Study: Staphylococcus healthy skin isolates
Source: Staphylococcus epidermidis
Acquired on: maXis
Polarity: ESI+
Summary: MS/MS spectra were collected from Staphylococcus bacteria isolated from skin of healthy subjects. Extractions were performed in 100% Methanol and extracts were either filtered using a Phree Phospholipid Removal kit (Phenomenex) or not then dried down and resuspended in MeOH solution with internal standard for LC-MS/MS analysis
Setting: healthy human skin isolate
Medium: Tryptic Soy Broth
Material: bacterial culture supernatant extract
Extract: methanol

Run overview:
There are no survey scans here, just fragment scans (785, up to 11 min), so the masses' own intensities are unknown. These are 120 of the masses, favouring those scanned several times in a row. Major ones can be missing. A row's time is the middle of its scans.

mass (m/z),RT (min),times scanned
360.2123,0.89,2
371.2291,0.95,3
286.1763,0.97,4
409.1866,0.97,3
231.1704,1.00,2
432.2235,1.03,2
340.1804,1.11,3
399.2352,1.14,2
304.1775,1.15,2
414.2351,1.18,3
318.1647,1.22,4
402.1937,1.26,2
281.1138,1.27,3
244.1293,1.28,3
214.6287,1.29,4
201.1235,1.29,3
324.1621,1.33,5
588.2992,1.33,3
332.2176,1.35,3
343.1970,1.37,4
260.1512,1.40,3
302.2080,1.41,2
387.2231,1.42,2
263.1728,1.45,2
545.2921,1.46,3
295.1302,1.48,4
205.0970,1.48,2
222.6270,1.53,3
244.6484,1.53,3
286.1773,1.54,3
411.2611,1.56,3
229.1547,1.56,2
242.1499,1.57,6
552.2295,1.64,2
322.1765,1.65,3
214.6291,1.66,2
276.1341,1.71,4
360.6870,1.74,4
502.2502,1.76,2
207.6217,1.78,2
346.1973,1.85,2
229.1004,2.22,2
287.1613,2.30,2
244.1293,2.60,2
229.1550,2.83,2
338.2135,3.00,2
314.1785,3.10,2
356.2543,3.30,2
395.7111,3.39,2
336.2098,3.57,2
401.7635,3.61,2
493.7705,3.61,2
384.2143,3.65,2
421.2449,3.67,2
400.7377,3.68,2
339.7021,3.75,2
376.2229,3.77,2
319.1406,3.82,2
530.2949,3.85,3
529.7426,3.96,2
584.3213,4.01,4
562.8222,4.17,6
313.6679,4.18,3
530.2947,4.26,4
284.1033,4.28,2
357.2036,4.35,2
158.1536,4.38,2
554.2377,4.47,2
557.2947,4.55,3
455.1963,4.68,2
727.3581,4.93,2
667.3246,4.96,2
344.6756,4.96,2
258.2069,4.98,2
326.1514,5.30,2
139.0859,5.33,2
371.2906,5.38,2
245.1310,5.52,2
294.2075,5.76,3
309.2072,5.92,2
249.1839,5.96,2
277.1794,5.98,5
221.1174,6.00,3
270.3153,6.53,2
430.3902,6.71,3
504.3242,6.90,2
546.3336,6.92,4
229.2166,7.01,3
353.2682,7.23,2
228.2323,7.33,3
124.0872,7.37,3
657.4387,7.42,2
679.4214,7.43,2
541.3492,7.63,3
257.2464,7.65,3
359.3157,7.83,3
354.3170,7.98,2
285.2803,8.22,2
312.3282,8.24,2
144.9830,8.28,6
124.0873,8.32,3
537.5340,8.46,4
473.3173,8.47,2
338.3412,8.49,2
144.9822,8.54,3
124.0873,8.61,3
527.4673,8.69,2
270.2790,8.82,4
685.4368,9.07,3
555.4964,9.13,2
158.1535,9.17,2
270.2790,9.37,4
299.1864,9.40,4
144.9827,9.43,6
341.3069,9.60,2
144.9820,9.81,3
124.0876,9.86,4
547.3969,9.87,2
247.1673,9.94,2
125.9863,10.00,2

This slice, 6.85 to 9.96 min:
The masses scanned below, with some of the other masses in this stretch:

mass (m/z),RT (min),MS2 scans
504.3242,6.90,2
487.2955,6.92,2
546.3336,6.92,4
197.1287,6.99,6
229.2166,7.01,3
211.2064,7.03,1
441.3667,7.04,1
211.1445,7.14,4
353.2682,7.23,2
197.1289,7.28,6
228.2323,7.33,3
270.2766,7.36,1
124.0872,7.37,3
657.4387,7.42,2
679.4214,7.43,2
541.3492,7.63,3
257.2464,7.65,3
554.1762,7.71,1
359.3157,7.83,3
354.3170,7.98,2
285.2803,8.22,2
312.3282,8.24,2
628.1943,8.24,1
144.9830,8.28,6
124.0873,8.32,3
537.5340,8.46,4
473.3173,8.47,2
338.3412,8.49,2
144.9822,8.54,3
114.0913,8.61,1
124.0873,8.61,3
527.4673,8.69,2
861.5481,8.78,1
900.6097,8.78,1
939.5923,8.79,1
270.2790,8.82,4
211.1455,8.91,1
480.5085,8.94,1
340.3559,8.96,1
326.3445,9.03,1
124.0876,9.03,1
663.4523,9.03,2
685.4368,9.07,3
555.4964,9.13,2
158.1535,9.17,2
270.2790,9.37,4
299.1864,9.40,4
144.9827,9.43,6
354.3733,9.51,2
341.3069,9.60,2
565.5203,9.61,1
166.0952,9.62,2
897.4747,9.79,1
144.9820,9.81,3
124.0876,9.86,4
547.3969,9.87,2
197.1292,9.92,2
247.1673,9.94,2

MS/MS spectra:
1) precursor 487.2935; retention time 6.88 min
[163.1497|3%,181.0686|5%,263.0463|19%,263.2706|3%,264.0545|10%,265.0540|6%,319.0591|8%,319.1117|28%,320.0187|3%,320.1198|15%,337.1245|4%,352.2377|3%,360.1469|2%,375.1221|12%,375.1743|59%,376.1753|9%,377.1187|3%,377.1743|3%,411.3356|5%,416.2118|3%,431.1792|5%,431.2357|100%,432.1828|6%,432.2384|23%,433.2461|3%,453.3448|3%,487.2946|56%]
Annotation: [M+H]+ of C29H43O4P; best candidate, uncertain: CC(C)(C)c1cc2c(c(C(C)(C)C)c1)OP(=O)(O)Oc1c(cc(C(C)(C)C)cc1C(C)(C)C)C2. Estimated probability 0.54.
Possible structures for C29H43O4P [M+H]+ (probability): CC(C)(C)c1cc2c(c(C(C)(C)C)c1)OP(=O)(O)Oc1c(cc(C(C)(C)C)cc1C(C)(C)C)C2 (0.54) | COP1(=O)Oc2c(cc(C(C)(C)C)cc2C(C)(C)C)-c2cc(C(C)(C)C)cc(C(C)(C)C)c2O1 (0.03) | CC(C)(C)c1cc(C(C)(C)C)c2cc1Cc1cc(c(C(C)(C)C)cc1C(C)(C)C)OP(=O)(O)O2 (0.03) | not listed (0.40)
Peak formulas, by exact mass: m/z 319.1117 C17H20O4P+ loss of C12H24 | m/z 375.1743 C21H28O4P+ loss of C8H16 | m/z 431.2357 C25H36O4P+ loss of C4H8 | m/z 487.2946 C29H44O4P+ (precursor)

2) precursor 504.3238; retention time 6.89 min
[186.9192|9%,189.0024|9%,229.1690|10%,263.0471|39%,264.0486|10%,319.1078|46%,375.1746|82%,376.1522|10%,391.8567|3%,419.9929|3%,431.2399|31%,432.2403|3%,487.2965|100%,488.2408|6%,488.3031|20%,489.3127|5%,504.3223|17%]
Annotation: Elutes with scan 1, and together they fit one molecule, C29H43O4P, as [M+H]+ there and [M+NH4]+ here. [M+NH4]+ of C29H43O4P; best candidate, uncertain: CC(C)(C)c1cc2c(c(C(C)(C)C)c1)OP(=O)(O)Oc1c(cc(C(C)(C)C)cc1C(C)(C)C)C2. Estimated probability 0.60.
Possible structures for C29H43O4P [M+NH4]+ (probability): CC(C)(C)c1cc2c(c(C(C)(C)C)c1)OP(=O)(O)Oc1c(cc(C(C)(C)C)cc1C(C)(C)C)C2 (0.60) | not listed (0.40)
Peak formulas, by exact mass: m/z 319.1078 C17H20O4P+ loss of C12H27N | m/z 375.1746 C21H28O4P+ loss of C8H19N | m/z 487.2965 C29H44O4P+ loss of NH3 | m/z 504.3223 C29H47NO4P+ (precursor)

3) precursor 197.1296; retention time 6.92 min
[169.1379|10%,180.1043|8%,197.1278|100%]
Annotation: Ion formula probably C10H17N2O2+. This scan alone may not settle the call.

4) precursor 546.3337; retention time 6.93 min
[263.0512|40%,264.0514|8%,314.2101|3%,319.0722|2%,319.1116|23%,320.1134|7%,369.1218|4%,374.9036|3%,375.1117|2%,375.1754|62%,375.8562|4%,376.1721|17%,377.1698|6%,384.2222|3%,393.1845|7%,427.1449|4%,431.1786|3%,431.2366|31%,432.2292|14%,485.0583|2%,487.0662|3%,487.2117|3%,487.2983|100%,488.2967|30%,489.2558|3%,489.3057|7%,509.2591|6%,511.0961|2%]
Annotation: Candidate ion formulas, none certain: C30H48N3O4S+, score 0.08. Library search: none.

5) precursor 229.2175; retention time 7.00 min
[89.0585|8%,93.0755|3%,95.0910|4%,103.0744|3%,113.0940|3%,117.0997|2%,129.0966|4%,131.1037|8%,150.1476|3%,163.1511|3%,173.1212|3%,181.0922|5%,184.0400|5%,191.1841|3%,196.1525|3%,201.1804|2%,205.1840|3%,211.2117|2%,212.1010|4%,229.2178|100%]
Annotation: Composition C14H29O2+; not identified further. This scan alone may not settle the call.

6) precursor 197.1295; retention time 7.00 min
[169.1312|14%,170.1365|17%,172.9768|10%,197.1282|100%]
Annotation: Ion formula probably C10H17N2O2+. This scan alone may not settle the call.

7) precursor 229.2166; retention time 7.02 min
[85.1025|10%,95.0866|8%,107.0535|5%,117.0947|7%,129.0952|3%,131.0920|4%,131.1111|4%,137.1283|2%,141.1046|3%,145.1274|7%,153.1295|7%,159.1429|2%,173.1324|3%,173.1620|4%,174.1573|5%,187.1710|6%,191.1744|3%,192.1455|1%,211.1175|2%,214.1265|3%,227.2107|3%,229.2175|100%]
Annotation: Ion formula probably C14H29O2+. This scan alone may not settle the call.

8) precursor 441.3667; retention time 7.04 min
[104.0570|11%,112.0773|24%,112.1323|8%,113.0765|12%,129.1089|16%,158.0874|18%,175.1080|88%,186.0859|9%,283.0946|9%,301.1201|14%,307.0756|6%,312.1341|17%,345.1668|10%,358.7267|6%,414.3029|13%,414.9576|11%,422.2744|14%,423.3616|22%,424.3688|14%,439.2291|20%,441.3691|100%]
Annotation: Composition C25H49N2O4+; not identified further. This scan alone may not settle the call.

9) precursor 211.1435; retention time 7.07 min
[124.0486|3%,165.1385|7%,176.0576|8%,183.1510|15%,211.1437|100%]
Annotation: Ion C11H19N2O2+, likely [M+H]+ of C11H18N2O2; structure open. Estimated probability 0.78.
Possible structures for C11H18N2O2 [M+H]+ (probability): Cyclo(proline-leucine), CC(C)CC1NC(=O)C2CCCN2C1=O (0.30) | not listed (0.70)
Peak formulas, by exact mass: m/z 165.1385 C10H17N2+ loss of CH2O2 | m/z 183.1510 C10H19N2O+ loss of CO | m/z 211.1437 C11H19N2O2+ (precursor)

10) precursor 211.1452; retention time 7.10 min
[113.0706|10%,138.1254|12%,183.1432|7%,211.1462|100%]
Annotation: Ion formula probably C11H19N2O2+.

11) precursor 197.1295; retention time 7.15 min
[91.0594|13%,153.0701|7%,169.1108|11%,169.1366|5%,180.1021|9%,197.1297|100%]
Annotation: Ion formula probably C10H17N2O2+. This scan alone may not settle the call.

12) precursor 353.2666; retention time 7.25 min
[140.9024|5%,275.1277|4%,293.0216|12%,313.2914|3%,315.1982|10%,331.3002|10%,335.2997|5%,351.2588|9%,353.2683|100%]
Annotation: Composition C19H38NaO4+; not identified further. Another ion of the same compound would help confirm this.

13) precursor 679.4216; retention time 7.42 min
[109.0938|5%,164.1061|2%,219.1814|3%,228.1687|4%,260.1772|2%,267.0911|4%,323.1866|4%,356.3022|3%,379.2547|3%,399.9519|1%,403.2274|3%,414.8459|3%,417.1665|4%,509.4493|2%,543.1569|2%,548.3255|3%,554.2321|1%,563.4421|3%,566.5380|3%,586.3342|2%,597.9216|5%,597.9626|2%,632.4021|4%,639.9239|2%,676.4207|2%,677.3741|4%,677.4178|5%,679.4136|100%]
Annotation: Composition C39H60NaO8+; not identified further. Another ion of the same compound would help confirm this.

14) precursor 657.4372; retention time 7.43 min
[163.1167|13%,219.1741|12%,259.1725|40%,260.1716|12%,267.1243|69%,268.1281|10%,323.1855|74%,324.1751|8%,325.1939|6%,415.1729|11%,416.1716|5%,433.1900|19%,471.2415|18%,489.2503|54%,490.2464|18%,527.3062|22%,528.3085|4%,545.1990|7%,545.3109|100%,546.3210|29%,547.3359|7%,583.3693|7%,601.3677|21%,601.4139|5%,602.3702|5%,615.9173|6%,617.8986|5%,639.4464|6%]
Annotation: [M+H]+ of C39H60O8; best candidate, uncertain: CC(C)(C)c1cc(CCC(=O)OCC(CO)(CO)COC(=O)CCc2cc(C(C)(C)C)c(O)c(C(C)(C)C)c2)cc(C(C)(C)C)c1O. Estimated probability 0.57.
Possible structures for C39H60O8 [M+H]+ (probability): CC(C)(C)c1cc(CCC(=O)OCC(CO)(CO)COC(=O)CCc2cc(C(C)(C)C)c(O)c(C(C)(C)C)c2)cc(C(C)(C)C)c1O (0.57) | CC(C)(C)c1cc(CCC(=O)OCC(C)(COC(=O)CCc2cc(C(C)(C)C)c(O)c(C(C)(C)C)c2)C(O)O)cc(C(C)(C)C)c1O (0.04) | not listed (0.39)
Peak formulas, by exact mass: m/z 219.1741 C15H23O+ | m/z 267.1243 C14H19O5+ | m/z 323.1855 C18H27O5+ | m/z 325.1939 C25H25+ | m/z 415.1729 C23H27O7+ | m/z 433.1900 C23H29O8+ | m/z 471.2415 C27H35O7+ loss of C12H26O | m/z 489.2503 C27H37O8+ loss of C12H24 | m/z 545.3109 C31H45O8+ loss of C8H16 | m/z 601.3677 C35H53O8+ loss of C4H8 | m/z 601.4139 C36H57O7+ loss of C3H4O

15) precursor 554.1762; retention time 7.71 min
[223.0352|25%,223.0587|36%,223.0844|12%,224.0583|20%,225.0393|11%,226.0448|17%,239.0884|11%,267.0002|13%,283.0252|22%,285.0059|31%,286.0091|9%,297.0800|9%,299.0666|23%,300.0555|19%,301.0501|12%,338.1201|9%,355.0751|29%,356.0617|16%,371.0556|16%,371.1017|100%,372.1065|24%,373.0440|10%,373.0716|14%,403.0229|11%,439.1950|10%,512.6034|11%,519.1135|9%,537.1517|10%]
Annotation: Reads as siloxane background ion. This scan alone may not settle the call. Estimated probability 0.93.

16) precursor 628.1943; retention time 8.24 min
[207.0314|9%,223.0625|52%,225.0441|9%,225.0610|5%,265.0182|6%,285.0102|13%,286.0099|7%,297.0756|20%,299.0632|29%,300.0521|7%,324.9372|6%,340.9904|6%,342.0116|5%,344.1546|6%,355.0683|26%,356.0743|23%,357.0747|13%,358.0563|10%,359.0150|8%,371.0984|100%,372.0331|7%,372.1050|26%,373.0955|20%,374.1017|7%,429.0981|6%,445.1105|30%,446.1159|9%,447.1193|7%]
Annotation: Reads as siloxane background ion. This scan alone may not settle the call. Estimated probability 0.93.

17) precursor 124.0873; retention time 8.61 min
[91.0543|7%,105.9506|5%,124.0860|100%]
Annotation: Ion formula probably C6H10N3+. This scan alone may not settle the call.

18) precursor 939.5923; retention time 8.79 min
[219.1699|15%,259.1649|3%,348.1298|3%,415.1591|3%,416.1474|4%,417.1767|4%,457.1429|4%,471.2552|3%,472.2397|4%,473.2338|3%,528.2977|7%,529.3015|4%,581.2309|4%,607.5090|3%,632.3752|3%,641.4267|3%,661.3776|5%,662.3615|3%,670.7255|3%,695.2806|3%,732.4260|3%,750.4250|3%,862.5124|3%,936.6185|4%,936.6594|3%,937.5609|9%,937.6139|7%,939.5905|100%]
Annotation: [M+Na]+ of C56H84O10; best candidate, uncertain: CC(C)(C)c1cc(CCC(=O)OCC(CO)(COC(=O)CCc2cc(C(C)(C)C)c(O)c(C(C)(C)C)c2)COC(=O)CCc2cc(C(C)(C)C)c(O)c(C(C)(C)C)c2)cc(C(C)(C)C)c1O. Another ion of the same compound would help confirm this. Estimated probability 0.64.
Peak formulas, by exact mass: m/z 219.1699 C13H24NaO+ | m/z 259.1649 C15H24NaO2+ | m/z 939.5905 C56H84NaO10+ (precursor)

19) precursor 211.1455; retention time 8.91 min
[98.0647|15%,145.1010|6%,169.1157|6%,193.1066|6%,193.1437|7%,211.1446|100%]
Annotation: Ion formula probably C11H19N2O2+. This scan alone may not settle the call.

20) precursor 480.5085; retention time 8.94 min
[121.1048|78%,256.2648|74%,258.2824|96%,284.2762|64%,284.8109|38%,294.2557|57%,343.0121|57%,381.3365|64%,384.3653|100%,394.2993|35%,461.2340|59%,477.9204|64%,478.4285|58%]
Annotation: Ion formula probably C32H66NO+. This scan alone may not settle the call.

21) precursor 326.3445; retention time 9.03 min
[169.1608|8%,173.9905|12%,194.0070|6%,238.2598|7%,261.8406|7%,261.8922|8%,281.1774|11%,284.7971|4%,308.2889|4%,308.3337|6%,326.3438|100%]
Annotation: Ion formula probably C21H44NO+. This scan alone may not settle the call.

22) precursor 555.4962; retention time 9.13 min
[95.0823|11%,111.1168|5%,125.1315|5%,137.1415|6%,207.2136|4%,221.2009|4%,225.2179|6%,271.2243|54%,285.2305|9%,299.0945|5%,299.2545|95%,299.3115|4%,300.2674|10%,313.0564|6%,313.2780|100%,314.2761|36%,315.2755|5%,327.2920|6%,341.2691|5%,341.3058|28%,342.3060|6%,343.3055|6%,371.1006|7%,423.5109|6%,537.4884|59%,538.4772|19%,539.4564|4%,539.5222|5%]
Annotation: Ion formula probably C34H67O5+. This scan alone may not settle the call. Estimated probability 0.89.
Peak formulas, by exact mass: m/z 111.1168 C8H15+ | m/z 125.1315 C9H17+ | m/z 271.2243 C16H31O3+ | m/z 299.2545 C18H35O3+ | m/z 327.2920 C20H39O3+ | m/z 341.2691 C20H37O4+ | m/z 341.3058 C21H41O3+ | m/z 537.4884 C34H65O4+ loss of H2O

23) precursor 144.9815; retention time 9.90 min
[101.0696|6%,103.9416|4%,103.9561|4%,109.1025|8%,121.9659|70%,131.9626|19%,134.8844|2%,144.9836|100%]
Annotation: Reads as inorganic or metal-containing ion. Estimated probability 0.80.

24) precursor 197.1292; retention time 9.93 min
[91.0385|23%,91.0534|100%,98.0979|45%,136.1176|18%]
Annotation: Ion C10H17N2O2+, likely [M+H]+ of C10H16N2O2; structure open. This scan alone may not settle the call. Estimated probability 0.77.
Peak formulas, by exact mass: m/z 91.0534 C7H7+ loss of C3H10N2O2 | m/z 98.0979 C6H12N+ loss of C4H5NO2

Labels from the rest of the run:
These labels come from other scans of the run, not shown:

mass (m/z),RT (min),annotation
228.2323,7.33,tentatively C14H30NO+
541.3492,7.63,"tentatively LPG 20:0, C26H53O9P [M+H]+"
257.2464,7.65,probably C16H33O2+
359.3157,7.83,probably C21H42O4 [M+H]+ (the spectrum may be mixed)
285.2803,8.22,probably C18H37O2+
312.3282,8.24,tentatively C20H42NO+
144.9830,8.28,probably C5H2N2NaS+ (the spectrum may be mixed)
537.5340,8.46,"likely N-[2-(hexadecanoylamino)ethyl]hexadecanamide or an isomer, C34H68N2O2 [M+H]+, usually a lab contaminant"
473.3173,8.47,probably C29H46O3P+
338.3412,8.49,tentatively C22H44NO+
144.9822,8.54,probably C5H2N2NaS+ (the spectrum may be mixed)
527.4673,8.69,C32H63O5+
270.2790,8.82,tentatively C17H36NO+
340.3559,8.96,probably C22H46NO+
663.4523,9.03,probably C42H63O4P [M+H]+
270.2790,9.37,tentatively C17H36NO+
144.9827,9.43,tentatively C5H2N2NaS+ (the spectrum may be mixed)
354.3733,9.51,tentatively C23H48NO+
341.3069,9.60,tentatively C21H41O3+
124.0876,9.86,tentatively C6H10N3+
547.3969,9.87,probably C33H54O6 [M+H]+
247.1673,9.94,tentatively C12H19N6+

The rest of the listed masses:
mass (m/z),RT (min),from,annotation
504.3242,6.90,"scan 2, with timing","probably [M+NH4]+ of the molecule that gives 487.2955 (C29H43O4P), usually a lab contaminant"
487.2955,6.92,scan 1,"tentatively CC(C)(C)c1cc2c(c(C(C)(C)C)c1)OP(=O)(O)Oc1c(cc(C(C)(C)C)cc1C(C)(C)C)C2, C29H43O4P [M+H]+, usually a lab contaminant"
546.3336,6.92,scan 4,unassigned
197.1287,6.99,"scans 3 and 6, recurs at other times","tentatively C10H17N2O2+ (perhaps background, or a peak's tail)"
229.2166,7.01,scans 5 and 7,probably C14H29O2+
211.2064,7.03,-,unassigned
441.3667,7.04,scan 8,probably C25H49N2O4+
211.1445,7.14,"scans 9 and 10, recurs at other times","probably C11H18N2O2 [M+H]+ (perhaps background, or a peak's tail)"
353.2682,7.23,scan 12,probably C19H38NaO4+
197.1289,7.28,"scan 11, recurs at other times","tentatively C10H17N2O2+ (perhaps background, or a peak's tail)"
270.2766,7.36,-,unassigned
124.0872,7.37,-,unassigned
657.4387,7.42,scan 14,"tentatively CC(C)(C)c1cc(CCC(=O)OCC(CO)(CO)COC(=O)CCc2cc(C(C)(C)C)c(O)c(C(C)(C)C)c2)cc(C(C)(C)C)c1O, C39H60O8 [M+H]+, usually a lab contaminant"
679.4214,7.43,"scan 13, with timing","probably [M+Na]+ of the molecule that gives 657.4387 (C39H60O8), usually a lab contaminant"
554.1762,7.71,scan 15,probably a siloxane background ion
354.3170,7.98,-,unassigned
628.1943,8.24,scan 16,probably a siloxane background ion
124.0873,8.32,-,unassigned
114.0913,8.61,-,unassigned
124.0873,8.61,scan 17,tentatively C6H10N3+
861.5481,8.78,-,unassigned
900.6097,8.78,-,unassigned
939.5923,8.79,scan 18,"tentatively CC(C)(C)c1cc(CCC(=O)OCC(CO)(COC(=O)CCc2cc(C(C)(C)C)c(O)c(C(C)(C)C)c2)COC(=O)CCc2cc(C(C)(C)C)c(O)c(C(C)(C)C)c2)cc(C(C)(C)C)c1O, C56H84O10 [M+Na]+, usually a lab contaminant"
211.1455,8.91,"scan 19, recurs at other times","tentatively C11H19N2O2+ (perhaps background, or a peak's tail)"
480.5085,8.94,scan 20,tentatively C32H66NO+
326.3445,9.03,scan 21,tentatively C21H44NO+
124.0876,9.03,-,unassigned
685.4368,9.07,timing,probably [M+Na]+ of the molecule that gives 663.4523 (C42H63O4P)
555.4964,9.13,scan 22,tentatively C34H67O5+
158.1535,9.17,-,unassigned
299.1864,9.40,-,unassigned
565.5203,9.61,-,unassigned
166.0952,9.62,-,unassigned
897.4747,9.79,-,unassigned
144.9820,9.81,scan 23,probably an inorganic or metal-containing ion
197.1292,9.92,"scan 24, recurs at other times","probably C10H16N2O2 [M+H]+ (perhaps background, or a peak's tail)"

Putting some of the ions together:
- At 6.92 min, 2 masses probably come from one molecule, tentatively CC(C)(C)c1cc2c(c(C(C)(C)C)c1)OP(=O)(O)Oc1c(cc(C(C)(C)C)cc1C(C)(C)C)C2 (C29H43O4P), usually a lab contaminant: 487.2955 [M+H]+ and 504.3242 [M+NH4]+.
- At 7.42 min, 2 masses probably come from one molecule, tentatively CC(C)(C)c1cc(CCC(=O)OCC(CO)(CO)COC(=O)CCc2cc(C(C)(C)C)c(O)c(C(C)(C)C)c2)cc(C(C)(C)C)c1O (C39H60O8), usually a lab contaminant: 657.4387 [M+H]+ and 679.4214 [M+Na]+.
- At 9.03 min, 2 masses probably come from one molecule, C42H63O4P: 663.4523 [M+H]+ and 685.4368 [M+Na]+.